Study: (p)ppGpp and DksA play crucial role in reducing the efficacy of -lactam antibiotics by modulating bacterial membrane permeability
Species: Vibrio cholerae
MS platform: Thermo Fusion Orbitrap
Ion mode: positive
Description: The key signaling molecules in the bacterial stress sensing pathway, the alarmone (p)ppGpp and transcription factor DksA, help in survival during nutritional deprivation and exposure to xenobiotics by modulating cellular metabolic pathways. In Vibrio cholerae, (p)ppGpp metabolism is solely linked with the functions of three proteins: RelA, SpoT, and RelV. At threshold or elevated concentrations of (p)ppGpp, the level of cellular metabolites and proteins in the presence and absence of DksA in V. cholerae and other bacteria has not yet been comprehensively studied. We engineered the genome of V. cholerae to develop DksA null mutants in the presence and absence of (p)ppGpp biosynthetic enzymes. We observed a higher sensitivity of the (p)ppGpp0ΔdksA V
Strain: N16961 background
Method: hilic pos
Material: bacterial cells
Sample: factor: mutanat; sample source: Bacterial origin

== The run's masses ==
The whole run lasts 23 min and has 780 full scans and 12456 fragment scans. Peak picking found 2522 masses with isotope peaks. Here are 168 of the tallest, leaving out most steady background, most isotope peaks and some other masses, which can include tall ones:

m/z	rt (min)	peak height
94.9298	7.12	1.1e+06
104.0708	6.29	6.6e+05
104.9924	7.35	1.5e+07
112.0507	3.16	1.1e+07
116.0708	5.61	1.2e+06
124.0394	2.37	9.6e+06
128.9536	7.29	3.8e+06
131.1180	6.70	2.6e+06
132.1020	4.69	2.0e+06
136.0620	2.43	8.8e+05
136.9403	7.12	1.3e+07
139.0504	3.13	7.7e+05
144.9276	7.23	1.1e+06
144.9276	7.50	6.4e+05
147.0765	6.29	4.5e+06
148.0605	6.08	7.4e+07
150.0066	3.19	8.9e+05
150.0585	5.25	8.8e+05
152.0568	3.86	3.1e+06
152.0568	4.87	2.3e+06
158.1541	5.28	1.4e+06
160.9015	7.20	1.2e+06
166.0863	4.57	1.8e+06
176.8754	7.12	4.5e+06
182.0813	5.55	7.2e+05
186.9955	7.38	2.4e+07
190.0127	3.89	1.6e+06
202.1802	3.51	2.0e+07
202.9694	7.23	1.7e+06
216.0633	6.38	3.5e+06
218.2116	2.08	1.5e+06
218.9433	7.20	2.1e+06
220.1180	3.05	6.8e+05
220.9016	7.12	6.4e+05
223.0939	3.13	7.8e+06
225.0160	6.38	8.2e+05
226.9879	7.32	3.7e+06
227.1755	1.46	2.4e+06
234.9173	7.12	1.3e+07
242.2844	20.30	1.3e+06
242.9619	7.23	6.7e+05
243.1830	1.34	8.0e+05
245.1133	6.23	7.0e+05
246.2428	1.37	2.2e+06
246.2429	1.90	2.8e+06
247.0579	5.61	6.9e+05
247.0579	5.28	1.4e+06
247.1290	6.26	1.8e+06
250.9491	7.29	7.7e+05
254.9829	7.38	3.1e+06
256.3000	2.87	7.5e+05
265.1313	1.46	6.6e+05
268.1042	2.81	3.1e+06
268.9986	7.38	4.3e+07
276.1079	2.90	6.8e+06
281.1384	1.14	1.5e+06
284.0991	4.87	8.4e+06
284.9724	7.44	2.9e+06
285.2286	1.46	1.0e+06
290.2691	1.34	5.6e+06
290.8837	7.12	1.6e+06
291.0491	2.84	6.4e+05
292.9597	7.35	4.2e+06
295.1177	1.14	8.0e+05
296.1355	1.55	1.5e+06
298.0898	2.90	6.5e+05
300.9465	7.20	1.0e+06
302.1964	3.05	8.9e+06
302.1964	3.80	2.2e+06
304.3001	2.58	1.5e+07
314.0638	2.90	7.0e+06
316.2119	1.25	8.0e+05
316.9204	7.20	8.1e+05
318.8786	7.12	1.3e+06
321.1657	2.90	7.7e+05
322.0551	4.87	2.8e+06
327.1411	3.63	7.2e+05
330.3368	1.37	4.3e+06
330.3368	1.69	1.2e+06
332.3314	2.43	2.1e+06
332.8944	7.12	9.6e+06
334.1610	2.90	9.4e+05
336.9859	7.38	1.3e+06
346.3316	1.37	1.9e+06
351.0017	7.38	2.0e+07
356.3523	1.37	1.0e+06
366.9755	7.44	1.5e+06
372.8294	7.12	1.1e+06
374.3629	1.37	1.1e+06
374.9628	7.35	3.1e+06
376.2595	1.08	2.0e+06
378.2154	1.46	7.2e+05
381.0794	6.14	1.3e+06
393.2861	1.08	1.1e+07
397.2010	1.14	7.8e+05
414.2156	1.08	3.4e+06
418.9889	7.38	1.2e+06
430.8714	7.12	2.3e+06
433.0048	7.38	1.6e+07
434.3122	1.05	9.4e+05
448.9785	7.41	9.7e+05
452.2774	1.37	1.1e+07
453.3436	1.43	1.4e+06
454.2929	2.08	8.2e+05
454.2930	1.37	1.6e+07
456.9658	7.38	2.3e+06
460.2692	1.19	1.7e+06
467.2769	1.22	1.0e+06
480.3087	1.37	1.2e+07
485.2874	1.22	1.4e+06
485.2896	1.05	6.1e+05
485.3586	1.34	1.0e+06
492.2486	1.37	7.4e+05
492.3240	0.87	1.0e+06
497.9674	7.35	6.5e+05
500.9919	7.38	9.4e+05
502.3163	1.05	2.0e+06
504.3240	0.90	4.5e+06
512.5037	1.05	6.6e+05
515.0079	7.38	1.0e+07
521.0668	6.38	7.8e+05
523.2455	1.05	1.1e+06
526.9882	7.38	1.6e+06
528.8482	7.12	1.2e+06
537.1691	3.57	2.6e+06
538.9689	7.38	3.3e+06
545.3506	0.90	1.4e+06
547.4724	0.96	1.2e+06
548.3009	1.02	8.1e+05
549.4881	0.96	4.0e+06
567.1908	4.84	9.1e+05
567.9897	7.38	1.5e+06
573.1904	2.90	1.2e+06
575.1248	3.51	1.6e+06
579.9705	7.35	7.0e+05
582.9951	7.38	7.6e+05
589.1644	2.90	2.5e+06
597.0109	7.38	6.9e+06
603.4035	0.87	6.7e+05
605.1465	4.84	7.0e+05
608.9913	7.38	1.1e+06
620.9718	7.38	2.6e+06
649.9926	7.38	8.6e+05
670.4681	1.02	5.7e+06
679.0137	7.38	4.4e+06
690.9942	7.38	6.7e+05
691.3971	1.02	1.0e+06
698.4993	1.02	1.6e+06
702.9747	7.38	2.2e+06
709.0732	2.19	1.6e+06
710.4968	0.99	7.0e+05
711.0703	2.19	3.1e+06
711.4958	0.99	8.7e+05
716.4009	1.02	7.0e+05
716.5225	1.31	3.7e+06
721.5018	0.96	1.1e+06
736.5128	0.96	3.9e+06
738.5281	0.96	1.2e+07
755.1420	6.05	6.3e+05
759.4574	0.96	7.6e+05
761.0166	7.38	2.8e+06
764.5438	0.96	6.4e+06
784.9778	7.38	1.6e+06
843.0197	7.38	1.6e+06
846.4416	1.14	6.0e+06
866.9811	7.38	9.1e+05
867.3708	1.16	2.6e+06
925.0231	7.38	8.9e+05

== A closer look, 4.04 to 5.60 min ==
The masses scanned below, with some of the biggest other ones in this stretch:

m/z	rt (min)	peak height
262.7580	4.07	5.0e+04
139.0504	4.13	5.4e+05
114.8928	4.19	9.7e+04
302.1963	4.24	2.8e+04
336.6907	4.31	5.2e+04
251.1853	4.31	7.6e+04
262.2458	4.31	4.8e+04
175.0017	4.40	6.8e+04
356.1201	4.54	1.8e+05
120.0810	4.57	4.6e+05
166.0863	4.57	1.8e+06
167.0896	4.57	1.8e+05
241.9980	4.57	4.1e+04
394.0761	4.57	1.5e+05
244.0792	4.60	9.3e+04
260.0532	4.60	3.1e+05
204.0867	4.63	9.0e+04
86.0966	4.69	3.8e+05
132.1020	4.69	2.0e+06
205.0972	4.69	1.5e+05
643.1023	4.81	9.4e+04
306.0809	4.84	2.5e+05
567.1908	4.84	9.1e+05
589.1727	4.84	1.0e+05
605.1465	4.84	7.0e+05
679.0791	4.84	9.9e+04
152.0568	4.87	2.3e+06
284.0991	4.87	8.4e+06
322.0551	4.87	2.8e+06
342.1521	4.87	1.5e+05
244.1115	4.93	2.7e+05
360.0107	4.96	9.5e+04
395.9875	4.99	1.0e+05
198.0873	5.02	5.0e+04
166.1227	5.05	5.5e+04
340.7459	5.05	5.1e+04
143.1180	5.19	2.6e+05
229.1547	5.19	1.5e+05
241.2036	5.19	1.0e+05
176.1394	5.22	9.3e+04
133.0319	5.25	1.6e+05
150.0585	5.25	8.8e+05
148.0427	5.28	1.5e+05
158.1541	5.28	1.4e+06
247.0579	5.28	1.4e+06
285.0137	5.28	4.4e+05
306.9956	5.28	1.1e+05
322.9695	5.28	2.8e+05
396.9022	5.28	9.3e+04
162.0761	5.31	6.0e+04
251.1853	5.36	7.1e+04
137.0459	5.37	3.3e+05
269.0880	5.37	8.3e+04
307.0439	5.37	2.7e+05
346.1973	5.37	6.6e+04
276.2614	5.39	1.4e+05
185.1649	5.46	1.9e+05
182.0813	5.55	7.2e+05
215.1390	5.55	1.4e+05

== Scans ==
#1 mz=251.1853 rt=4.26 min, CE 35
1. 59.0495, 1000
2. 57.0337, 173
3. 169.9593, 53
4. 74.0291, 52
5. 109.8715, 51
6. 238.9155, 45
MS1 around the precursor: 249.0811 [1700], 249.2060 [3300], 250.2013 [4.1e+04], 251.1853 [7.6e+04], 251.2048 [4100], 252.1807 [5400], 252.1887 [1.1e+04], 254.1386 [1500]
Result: [M+H]+ of C12H26O5; best candidate, uncertain: Tetrapropylene glycol, CC(O)COC(C)COC(C)COC(C)CO. Estimated probability 0.65. Class: Organooxygen compounds.
Fragment ions:
57.0337 C3H5O+
59.0495 C3H7O+
Possible structures for C12H26O5 [M+H]+ (probability):
Tetrapropylene glycol, CC(O)COC(C)COC(C)COC(C)CO, p=0.65
CC(O)COC(C)COCC(C)OCC(C)O, p=0.04
something else, p=0.31

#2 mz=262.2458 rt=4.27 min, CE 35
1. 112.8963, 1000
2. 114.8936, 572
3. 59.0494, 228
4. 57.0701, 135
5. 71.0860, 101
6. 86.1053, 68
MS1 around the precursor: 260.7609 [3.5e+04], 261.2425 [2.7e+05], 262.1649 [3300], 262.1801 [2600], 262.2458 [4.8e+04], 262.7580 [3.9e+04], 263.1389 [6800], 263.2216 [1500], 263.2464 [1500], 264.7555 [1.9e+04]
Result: Ion formula C15H33O3+; adduct and structure open. The selected precursor is its M+1 isotope peak.

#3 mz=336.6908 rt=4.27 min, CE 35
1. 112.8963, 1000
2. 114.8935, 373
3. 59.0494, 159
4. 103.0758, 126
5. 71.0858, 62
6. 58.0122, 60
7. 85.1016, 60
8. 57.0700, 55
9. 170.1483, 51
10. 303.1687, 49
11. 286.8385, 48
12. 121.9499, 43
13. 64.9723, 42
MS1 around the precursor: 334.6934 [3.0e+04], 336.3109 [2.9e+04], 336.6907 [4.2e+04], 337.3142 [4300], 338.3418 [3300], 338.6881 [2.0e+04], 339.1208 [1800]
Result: Reads as inorganic or metal-containing ion. Estimated probability 0.80.

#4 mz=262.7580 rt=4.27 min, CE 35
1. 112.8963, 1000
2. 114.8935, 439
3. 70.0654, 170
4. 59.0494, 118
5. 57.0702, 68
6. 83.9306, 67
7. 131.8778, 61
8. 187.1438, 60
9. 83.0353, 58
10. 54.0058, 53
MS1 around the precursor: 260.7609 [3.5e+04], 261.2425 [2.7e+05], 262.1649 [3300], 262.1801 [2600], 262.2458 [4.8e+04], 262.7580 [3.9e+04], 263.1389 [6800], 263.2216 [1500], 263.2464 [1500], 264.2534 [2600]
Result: Unknown. The spectrum may be mixed.

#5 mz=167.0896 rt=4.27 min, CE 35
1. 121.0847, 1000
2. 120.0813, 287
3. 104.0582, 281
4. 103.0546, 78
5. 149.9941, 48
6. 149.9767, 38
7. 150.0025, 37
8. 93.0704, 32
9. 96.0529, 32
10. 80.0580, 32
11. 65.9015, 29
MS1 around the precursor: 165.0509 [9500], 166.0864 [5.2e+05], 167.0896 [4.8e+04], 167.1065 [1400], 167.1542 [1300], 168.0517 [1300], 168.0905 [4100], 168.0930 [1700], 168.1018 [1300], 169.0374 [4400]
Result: Ion formula C9H12NO2+; adduct and structure open. The selected precursor is its M+1 isotope peak.

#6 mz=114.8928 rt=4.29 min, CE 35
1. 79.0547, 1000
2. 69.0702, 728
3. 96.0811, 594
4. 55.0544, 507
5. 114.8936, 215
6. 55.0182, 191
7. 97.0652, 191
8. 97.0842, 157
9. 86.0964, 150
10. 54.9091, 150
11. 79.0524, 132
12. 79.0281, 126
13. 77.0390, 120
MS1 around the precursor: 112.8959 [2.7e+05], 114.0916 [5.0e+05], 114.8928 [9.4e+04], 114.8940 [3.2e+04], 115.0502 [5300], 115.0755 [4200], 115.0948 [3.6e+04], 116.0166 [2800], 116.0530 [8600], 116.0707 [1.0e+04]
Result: Unassigned.

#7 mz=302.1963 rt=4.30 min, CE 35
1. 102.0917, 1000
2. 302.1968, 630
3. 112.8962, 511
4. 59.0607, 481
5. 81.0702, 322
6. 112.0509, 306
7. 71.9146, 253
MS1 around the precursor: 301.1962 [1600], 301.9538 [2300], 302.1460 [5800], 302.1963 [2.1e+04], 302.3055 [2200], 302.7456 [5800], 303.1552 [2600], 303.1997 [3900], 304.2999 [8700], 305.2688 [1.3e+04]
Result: Tentative composition C15H28NO5+. A better scan would help confirm this.

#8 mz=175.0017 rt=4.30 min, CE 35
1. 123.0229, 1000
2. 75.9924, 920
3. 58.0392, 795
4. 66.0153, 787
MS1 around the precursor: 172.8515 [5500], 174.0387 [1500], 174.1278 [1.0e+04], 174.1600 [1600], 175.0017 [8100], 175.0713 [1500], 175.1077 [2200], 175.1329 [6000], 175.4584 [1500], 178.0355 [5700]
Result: Tentative composition C5H4KN4O+. This ion alone may not settle the call. Some main peaks are unassigned, so the spectrum may be mixed. The spectrum may be mixed.

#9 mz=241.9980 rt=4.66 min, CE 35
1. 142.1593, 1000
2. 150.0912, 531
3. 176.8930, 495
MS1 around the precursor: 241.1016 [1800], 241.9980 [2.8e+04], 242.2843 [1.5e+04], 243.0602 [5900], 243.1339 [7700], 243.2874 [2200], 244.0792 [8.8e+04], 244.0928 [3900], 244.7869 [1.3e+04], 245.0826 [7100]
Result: Tentative composition C10H6NNaO3P+.

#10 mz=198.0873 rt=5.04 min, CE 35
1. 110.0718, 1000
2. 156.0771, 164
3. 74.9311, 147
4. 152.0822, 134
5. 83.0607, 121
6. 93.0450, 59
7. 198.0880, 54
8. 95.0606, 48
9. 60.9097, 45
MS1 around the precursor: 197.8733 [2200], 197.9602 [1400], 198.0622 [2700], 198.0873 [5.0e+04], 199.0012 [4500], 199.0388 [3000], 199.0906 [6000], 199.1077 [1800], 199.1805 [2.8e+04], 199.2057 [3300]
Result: [M+H]+, C8H11N3O3, CC(=O)NC(Cc1c[nH]cn1)C(=O)O, N-Acetylhistidine [level 2].
Fragment ions:
83.0607 C4H7N2+
93.0450 C5H5N2+
95.0606 C5H7N2+
110.0718 C5H8N3+ histidine immonium
152.0822 C7H10N3O+
156.0771 C6H10N3O2+
198.0880 precursor

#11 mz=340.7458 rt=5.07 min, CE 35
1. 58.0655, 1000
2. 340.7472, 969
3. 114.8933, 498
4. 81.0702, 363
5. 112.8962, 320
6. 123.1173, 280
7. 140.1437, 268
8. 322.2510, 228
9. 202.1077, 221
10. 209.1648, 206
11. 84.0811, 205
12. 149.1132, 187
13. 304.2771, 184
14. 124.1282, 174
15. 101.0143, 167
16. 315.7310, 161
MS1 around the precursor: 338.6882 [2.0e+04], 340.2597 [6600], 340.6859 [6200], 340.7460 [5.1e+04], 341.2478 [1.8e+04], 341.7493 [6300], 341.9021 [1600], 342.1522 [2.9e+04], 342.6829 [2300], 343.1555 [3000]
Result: Not annotated.

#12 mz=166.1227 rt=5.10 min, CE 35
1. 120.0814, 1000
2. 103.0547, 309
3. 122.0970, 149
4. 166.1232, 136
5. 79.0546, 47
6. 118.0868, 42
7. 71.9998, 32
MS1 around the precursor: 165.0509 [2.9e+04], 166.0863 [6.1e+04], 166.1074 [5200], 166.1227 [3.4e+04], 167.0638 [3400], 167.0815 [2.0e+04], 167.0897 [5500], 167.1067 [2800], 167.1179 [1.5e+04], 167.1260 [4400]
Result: Ion formula C10H16NO+; adduct and structure open. Estimated probability 1.00.
Fragment ions:
79.0546 C6H7+
103.0547 C8H7+
120.0814 C8H10N+
122.0970 C8H12N+
166.1232 precursor

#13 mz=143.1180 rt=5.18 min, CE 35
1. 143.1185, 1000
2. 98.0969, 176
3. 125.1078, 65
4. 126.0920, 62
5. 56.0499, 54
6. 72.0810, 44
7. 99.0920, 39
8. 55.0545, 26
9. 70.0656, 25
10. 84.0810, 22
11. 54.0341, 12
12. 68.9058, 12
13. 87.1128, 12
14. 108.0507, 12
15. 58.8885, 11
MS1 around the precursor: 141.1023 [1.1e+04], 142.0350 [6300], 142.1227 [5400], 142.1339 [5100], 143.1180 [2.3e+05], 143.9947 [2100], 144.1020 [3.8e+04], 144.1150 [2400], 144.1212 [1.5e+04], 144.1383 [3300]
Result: C7H15N2O+; most likely C7H14N2O as [M+H]+. No structure assigned. Estimated probability 0.89.
Fragment ions:
54.0341 C3H4N+
55.0545 C4H7+
56.0499 C3H6N+
70.0656 C4H8N+
72.0810 C4H10N+
84.0810 C5H10N+
98.0969 C6H12N+
99.0920 C5H11N2+
125.1078 C7H13N2+
126.0920 C7H12NO+
143.1185 precursor

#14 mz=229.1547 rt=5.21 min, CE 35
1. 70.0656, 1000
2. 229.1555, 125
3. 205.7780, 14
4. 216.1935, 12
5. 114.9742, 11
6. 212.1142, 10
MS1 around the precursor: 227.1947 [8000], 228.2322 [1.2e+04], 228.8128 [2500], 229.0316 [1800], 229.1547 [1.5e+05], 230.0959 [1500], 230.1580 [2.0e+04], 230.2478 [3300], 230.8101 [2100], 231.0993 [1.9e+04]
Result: Ion formula C11H21N2O3+; adduct and structure open. Estimated probability 0.94. Class: Carboxylic acids and derivatives.
Fragment ions:
70.0656 C4H8N+
229.1555 precursor
Possible structures for C11H20N2O3 [M+H]+ (probability):
Pro-ile, CCC(C)C(NC(=O)C1CCCN1)C(=O)O, p=0.19
something else, p=0.81

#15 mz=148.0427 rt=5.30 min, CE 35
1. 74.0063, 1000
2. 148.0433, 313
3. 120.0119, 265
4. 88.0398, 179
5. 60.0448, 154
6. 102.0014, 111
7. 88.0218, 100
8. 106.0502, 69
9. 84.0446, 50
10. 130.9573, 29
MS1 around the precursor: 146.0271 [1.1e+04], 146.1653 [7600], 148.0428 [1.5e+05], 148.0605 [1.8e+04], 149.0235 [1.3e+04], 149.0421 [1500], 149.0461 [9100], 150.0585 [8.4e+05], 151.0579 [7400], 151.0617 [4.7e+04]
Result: Ion formula C5H10NO2S+; adduct and structure open. Estimated probability 1.00. Class: Carboxylic acids and derivatives.
Fragment ions:
60.0448 C2H6NO+
74.0063 C2H4NS+
84.0446 C4H6NO+
88.0218 C3H6NS+
88.0398 C3H6NO2+
102.0014 C3H4NOS+
120.0119 C3H6NO2S+
148.0433 precursor

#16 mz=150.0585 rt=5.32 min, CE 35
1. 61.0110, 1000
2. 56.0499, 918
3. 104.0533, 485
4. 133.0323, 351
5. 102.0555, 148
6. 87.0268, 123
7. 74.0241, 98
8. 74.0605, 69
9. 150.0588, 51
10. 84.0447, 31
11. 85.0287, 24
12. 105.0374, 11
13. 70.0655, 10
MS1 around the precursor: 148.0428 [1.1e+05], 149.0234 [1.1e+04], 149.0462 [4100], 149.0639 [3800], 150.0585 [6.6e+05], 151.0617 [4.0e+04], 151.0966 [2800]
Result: Level 2: Methionine | C5H11NO2S | [M+H]+ | CSCCC(N)C(=O)O. (Organic acids and derivatives > Carboxylic acids and derivatives).
Fragment ions:
56.0499 C3H6N+
61.0110 C2H5S+
74.0241 C2H4NO2+
74.0605 C3H8NO+
84.0447 C4H6NO+
85.0287 C4H5O2+
87.0268 C4H7S+
102.0555 C4H8NO2+
104.0533 C4H10NS+
105.0374 C4H9OS+
133.0323 C5H9O2S+
150.0588 precursor

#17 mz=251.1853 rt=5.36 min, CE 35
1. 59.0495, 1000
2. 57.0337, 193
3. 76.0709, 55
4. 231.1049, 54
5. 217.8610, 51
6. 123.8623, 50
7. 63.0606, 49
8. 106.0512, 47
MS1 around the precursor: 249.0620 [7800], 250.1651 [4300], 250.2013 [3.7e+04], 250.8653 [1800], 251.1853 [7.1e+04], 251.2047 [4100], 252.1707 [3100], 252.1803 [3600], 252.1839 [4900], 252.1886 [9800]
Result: [M+H]+ of C12H26O5; best candidate, uncertain: Tetrapropylene glycol, CC(O)COC(C)COC(C)COC(C)CO. Estimated probability 0.65. Class: Organooxygen compounds.
Fragment ions:
57.0337 C3H5O+
59.0495 C3H7O+
Possible structures for C12H26O5 [M+H]+ (probability):
Tetrapropylene glycol, CC(O)COC(C)COC(C)COC(C)CO, p=0.65
CC(O)COC(C)COCC(C)OCC(C)O, p=0.04
something else, p=0.31

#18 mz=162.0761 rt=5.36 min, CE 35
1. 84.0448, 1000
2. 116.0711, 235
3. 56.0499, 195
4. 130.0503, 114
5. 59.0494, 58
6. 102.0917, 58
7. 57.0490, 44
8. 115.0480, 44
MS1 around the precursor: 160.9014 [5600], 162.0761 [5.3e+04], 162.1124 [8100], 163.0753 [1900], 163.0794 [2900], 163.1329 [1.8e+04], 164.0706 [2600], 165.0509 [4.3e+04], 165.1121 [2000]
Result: Likely Glutamic acid gamma methyl ester, COC(=O)CCC(N)C(=O)O (C6H11NO4, [M+H]+). Estimated probability 0.84.
Fragment ions:
56.0499 C3H6N+
59.0494 C3H7O+
84.0448 C4H6NO+
116.0711 C5H10NO2+
130.0503 C5H8NO3+
Possible structures for C6H11NO4 [M+H]+ (probability):
Glutamic acid gamma methyl ester, COC(=O)CCC(N)C(=O)O, p=0.84
something else, p=0.16

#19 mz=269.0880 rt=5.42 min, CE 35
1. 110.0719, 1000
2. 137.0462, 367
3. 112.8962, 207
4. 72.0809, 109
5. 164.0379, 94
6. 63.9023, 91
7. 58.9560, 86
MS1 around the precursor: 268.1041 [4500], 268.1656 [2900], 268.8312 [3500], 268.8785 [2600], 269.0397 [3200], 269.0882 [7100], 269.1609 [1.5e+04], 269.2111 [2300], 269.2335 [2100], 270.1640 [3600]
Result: C10H13N4O5+; most likely C10H12N4O5 as [M+H]+. No structure assigned. Estimated probability 0.74. The spectrum may be mixed.
Fragment ions:
72.0809 C4H10N+
110.0719 C5H8N3+
137.0462 C5H5N4O+
Possible structures for C10H12N4O5 [M+H]+ (probability):
Inosine, O=c1nc[nH]c2c1ncn2C1OC(CO)C(O)C1O, p=0.34
Allopurinol riboside, OCC1OC(n2ncc3c(O)ncnc32)C(O)C1O, p=0.05
something else, p=0.61

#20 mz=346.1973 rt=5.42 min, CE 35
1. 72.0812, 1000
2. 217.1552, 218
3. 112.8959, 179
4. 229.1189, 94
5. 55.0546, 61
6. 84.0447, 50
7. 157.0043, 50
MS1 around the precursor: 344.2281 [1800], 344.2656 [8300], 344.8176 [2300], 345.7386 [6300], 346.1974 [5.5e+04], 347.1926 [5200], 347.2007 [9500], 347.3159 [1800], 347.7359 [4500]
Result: [M+H]+ of C15H27N3O6; a weak lead is Val-Glu-Val, CC(C)C(N)C(=O)NC(CCC(=O)O)C(=O)NC(C(=O)O)C(C)C or something close to it. Estimated probability 0.50. Class: Carboxylic acids and derivatives.
Fragment ions:
55.0546 C4H7+
72.0812 C4H10N+
84.0447 C4H6NO+
217.1552 C10H21N2O3+
229.1189 C10H17N2O4+

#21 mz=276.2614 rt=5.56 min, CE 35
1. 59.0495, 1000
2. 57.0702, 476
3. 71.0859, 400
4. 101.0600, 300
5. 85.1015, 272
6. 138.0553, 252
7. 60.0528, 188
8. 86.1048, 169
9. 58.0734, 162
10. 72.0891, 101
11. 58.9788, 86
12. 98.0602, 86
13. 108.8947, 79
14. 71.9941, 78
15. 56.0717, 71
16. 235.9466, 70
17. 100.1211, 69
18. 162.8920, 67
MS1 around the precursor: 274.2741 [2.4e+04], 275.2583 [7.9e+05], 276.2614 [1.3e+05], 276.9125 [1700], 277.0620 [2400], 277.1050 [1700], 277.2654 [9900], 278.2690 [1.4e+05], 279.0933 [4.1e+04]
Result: C16H35O3+; most likely C16H34O3 as [M+H]+. No structure assigned. The selected precursor is its M+1 isotope peak. Estimated probability 0.91.

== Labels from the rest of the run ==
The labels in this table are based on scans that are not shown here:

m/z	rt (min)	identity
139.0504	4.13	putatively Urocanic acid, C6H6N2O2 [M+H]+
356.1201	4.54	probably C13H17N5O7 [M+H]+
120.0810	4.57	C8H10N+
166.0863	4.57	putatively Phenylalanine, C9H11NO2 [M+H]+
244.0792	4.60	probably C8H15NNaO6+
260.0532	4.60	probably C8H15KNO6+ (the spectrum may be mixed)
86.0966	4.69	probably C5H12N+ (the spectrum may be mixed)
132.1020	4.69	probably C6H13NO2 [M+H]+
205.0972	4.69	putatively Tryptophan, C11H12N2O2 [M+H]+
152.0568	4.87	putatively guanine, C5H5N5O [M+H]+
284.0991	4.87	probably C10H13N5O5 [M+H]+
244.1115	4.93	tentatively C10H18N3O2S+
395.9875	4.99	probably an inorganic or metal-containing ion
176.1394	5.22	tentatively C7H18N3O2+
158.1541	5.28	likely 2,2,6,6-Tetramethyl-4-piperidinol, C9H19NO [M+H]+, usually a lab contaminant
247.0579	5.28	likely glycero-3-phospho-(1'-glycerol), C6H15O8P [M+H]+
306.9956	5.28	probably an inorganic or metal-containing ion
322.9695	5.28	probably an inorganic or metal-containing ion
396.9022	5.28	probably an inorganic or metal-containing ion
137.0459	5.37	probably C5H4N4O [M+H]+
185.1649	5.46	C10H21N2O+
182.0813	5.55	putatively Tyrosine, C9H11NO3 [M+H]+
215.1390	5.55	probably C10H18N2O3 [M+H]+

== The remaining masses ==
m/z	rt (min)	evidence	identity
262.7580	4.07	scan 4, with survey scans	probably an isotope peak of 260.7609
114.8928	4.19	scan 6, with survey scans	probably an isotope peak of 112.8959
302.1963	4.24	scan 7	tentatively C15H28NO5+
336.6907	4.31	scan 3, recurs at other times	probably an inorganic or metal-containing ion (perhaps background, or a peak's tail)
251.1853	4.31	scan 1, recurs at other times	tentatively Tetrapropylene glycol, C12H26O5 [M+H]+, usually a lab contaminant (perhaps background, or a peak's tail)
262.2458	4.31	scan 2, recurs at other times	perhaps an isotope peak of C15H33O3+ (perhaps background, or a peak's tail)
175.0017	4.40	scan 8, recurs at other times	tentatively C5H4KN4O+ (the spectrum may be mixed) (perhaps background, or a peak's tail)
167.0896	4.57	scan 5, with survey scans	probably an isotope peak of 166.0863
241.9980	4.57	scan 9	tentatively C10H6NNaO3P+
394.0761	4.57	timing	probably [M+K]+ of the molecule that gives 356.1201 (C13H17N5O7)
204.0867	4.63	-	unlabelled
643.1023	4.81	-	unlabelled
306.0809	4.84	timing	probably [M+Na]+ of the molecule that gives 284.0991 (C10H13N5O5)
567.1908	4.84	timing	probably [2M+H]+ of the molecule that gives 284.0991 (C10H13N5O5)
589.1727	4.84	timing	probably [2M+Na]+ of the molecule that gives 284.0991 (C10H13N5O5)
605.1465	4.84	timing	probably [2M+K]+ of the molecule that gives 284.0991 (C10H13N5O5)
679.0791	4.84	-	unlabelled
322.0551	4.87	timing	probably [M+K]+ of the molecule that gives 284.0991 (C10H13N5O5)
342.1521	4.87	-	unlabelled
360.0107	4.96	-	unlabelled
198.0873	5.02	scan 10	putatively N-Acetylhistidine, C8H11N3O3 [M+H]+
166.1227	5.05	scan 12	C10H16NO+
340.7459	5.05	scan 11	unlabelled
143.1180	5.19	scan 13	probably C7H14N2O [M+H]+
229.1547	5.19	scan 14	C11H21N2O3+
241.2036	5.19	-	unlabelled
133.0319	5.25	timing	probably [M+H-NH3]+ of the molecule that gives 150.0585 (putatively Methionine)
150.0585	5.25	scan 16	putatively Methionine, C5H11NO2S [M+H]+
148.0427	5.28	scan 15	C5H10NO2S+
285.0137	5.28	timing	probably [M+K]+ of the molecule that gives 247.0579 (likely glycero-3-phospho-(1'-glycerol))
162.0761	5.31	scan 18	likely Glutamic acid gamma methyl ester, C6H11NO4 [M+H]+
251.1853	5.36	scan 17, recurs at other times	tentatively Tetrapropylene glycol, C12H26O5 [M+H]+, usually a lab contaminant (perhaps background, or a peak's tail)
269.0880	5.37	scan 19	probably C10H12N4O5 [M+H]+ (the spectrum may be mixed)
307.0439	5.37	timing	probably [M+K]+ of the molecule that gives 269.0880 (C10H12N4O5)
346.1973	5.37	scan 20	tentatively Val-Glu-Val or an isomer, C15H27N3O6 [M+H]+
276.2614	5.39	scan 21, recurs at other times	perhaps an isotope peak of C16H35O3+ (perhaps background, or a peak's tail)

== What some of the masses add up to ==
- At 4.54 min, 2 masses probably come from one molecule, C13H17N5O7: 356.1201 [M+H]+ and 394.0761 [M+K]+.
- At 4.87 min, 6 masses probably come from one molecule, C10H13N5O5: 284.0991 [M+H]+, 306.0809 [M+Na]+, 322.0551 [M+K]+, 567.1908 [2M+H]+, 589.1727 [2M+Na]+ and 605.1465 [2M+K]+.
- At 5.25 min, 2 masses probably come from one molecule, putatively Methionine (C5H11NO2S): 150.0585 [M+H]+ and 133.0319 [M+H-NH3]+.
- At 5.28 min, 2 masses probably come from one molecule, likely glycero-3-phospho-(1'-glycerol) (C6H15O8P): 247.0579 [M+H]+ and 285.0137 [M+K]+.
- At 5.37 min, 2 masses probably come from one molecule, C10H12N4O5: 269.0880 [M+H]+ and 307.0439 [M+K]+.